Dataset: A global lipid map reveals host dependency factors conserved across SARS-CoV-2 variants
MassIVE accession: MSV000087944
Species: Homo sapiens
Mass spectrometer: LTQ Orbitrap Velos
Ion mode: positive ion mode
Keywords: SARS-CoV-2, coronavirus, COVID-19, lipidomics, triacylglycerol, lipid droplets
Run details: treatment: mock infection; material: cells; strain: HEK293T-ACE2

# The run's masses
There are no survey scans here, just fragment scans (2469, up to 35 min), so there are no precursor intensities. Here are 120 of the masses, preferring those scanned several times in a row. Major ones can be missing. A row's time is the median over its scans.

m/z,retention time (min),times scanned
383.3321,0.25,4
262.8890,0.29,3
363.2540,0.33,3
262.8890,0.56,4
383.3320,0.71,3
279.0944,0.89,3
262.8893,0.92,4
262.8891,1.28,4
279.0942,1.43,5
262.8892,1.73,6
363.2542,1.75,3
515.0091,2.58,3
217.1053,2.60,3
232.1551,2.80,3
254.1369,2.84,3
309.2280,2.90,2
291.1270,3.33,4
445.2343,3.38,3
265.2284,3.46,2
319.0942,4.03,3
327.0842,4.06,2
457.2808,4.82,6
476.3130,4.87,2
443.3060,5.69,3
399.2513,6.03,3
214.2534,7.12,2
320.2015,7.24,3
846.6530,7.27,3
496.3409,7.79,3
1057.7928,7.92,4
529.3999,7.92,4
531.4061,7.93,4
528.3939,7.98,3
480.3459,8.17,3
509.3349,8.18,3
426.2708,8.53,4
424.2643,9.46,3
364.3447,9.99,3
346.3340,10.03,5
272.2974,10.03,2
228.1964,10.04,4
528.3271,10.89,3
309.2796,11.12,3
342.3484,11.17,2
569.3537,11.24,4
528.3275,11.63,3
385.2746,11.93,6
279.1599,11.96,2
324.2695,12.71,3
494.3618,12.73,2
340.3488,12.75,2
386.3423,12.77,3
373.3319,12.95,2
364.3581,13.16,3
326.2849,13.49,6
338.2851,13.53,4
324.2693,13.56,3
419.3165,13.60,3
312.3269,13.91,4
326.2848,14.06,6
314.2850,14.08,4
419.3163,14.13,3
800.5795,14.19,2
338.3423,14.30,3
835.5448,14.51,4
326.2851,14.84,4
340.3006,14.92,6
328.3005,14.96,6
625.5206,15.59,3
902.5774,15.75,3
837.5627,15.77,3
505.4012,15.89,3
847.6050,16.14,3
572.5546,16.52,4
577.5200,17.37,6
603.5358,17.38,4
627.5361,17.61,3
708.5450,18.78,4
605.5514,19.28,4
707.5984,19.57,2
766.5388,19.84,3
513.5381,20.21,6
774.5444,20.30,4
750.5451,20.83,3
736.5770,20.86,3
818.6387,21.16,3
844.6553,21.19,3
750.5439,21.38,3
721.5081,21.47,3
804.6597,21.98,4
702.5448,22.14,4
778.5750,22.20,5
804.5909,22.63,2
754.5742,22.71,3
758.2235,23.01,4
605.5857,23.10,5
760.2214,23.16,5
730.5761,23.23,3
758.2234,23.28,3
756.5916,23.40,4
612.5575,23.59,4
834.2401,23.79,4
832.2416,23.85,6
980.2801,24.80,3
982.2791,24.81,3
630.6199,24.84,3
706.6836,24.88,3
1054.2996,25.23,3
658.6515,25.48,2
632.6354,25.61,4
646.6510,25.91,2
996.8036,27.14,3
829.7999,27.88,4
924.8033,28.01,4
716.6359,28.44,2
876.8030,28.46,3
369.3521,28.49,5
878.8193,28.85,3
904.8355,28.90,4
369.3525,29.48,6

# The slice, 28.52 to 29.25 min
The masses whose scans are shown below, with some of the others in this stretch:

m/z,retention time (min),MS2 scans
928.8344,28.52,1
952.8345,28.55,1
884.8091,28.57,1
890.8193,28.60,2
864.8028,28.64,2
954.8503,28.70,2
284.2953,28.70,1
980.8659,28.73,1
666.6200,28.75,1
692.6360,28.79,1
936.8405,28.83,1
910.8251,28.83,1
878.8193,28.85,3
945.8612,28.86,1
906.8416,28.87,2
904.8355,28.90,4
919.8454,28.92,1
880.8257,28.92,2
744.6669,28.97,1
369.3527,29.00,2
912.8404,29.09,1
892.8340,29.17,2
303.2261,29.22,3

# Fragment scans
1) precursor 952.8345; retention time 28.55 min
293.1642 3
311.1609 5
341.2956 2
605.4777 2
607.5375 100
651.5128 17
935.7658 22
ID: Ion formula probably C61H110NO6+.

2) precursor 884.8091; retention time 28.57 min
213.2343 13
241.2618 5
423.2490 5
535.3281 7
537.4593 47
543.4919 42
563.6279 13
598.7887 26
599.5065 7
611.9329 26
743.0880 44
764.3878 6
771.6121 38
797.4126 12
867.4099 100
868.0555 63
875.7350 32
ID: Ion formula probably C57H106NO5+. A better scan would help confirm this. Some main peaks are unassigned, so the spectrum may be mixed.

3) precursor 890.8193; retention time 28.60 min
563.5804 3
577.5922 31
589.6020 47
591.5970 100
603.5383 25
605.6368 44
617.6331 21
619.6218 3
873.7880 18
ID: Ion formula C56H108NO6+; adduct and structure open. Likely class: Glycerolipids.
Assigned peaks:
603.5383 = C39H71O4+
577.5922 = C39H77O2+

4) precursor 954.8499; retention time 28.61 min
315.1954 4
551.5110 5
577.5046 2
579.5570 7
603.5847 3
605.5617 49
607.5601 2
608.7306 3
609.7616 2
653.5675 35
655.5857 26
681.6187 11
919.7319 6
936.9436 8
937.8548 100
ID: Ion formula probably C61H112NO6+.

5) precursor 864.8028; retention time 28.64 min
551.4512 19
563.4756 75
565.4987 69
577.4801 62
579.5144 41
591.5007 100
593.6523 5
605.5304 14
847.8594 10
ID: Ion formula C54H106NO6+; adduct and structure open. A better scan would help confirm this. Some main peaks are unassigned, so the spectrum may be mixed.

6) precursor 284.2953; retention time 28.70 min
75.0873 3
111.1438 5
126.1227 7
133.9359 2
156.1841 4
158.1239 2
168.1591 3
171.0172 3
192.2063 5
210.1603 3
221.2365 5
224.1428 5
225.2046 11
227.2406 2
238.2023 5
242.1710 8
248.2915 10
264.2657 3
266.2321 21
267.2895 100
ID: Ion formula probably C18H38NO+.

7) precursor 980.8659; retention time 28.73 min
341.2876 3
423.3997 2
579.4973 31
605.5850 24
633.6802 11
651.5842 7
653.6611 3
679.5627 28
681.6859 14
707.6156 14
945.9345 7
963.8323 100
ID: Ion formula C63H114NO6+; adduct and structure open.

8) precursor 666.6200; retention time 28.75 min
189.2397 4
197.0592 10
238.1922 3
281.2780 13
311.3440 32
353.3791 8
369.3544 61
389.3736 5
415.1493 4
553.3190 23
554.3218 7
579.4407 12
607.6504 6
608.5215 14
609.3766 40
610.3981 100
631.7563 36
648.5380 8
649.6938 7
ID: Level 3: CE 18:2 | C45H76O2 | [M+NH4]+. The chain is known only by its carbons and double bonds.
Assigned peaks:
353.3791 = C24H49O+

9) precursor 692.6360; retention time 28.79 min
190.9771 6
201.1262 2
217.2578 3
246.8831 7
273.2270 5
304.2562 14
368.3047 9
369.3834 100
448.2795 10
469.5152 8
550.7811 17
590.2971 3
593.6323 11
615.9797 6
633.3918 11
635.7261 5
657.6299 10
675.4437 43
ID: Ion formula probably C47H82NO2+. A better scan would help confirm this. Some main peaks are unassigned, so the spectrum may be mixed.

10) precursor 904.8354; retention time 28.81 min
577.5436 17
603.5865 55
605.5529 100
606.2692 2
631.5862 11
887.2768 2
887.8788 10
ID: Ion formula probably C57H110NO6+.
Assigned peaks:
605.5529 = C39H73O4+

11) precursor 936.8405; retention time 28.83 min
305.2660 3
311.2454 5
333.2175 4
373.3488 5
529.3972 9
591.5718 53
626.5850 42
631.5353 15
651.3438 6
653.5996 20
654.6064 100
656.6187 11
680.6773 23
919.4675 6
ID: Ion formula probably C61H110NO5+. A better scan would help confirm this.
Assigned peaks:
656.6187 = C40H82NO5+
654.6064 = C40H80NO5+
591.5718 = C39H75O3+
373.3488 = C26H45O+

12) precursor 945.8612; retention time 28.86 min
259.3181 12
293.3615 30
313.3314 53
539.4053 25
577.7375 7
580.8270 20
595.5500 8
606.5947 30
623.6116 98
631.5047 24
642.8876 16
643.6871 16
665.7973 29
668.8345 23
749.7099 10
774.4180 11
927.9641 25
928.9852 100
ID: Ion formula probably C59H113N2O6+. Another ion of the same compound would help confirm this.

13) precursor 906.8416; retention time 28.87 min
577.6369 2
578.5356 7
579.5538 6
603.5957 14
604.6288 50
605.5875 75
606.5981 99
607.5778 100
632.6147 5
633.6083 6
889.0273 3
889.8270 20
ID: Ion formula probably C57H110NO6+. Likely class: Glycerolipids. The selected precursor is its M+2 isotope peak.

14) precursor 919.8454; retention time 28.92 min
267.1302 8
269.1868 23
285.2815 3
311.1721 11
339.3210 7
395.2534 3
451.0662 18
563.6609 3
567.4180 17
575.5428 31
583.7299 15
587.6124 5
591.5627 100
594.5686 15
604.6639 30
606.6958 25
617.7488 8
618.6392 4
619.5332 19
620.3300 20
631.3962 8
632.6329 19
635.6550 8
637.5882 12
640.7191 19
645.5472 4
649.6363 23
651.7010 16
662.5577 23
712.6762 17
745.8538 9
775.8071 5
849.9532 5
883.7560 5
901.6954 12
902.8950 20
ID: Ion formula probably C57H111N2O6+. Another ion of the same compound would help confirm this.

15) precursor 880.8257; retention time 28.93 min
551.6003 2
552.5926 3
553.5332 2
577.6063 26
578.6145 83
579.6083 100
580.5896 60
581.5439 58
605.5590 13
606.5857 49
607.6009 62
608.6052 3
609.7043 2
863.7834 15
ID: Ion formula probably C55H108NO6+. The selected precursor is its M+2 isotope peak.

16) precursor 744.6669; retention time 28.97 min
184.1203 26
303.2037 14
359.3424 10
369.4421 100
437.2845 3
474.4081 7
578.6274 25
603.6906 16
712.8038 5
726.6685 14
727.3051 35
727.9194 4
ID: Ion formula probably C51H86NO2+. A better scan would help confirm this. Some main peaks are unassigned, so the spectrum may be mixed.

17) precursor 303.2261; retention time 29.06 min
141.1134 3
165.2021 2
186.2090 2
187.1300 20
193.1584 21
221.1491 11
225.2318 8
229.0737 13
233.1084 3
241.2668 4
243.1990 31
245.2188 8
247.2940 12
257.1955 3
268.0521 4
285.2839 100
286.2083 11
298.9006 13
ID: Ion formula probably C13H32N2NaO4+. Another ion of the same compound would help confirm this. Some main peaks are unassigned, so the spectrum may be mixed.

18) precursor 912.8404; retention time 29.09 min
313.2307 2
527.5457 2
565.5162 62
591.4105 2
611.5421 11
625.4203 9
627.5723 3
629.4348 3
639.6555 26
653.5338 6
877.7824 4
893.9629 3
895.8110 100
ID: Ion formula probably C59H110NO5+.
Assigned peaks:
895.8110 = C59H107O5+
611.5421 = C41H71O3+

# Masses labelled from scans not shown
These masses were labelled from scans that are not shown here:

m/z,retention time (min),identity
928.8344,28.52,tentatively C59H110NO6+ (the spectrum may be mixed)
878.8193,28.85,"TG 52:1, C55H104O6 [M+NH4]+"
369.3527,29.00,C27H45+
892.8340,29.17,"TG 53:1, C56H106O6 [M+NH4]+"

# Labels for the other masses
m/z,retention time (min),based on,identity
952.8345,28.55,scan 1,tentatively C61H110NO6+
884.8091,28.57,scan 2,tentatively C57H106NO5+ (the spectrum may be mixed)
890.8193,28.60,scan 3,C56H108NO6+
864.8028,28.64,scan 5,probably C54H106NO6+ (the spectrum may be mixed)
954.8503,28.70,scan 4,tentatively C61H112NO6+
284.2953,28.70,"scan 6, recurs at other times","tentatively C18H38NO+ (perhaps background, or a peak's tail)"
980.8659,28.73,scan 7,probably C63H114NO6+
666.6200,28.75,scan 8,"CE 18:2, C45H76O2 [M+NH4]+"
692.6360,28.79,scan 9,tentatively C47H82NO2+ (the spectrum may be mixed)
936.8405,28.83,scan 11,tentatively C61H110NO5+
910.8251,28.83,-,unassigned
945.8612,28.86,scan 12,tentatively C59H113N2O6+
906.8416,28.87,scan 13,perhaps an isotope peak of C57H110NO6+
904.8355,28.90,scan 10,tentatively C57H110NO6+
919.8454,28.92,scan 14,tentatively C57H111N2O6+
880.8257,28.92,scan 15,perhaps an isotope peak of C55H108NO6+
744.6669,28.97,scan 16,tentatively C51H86NO2+ (the spectrum may be mixed)
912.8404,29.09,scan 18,tentatively C59H110NO5+
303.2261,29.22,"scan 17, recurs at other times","tentatively C13H32N2NaO4+ (the spectrum may be mixed) (perhaps background, or a peak's tail)"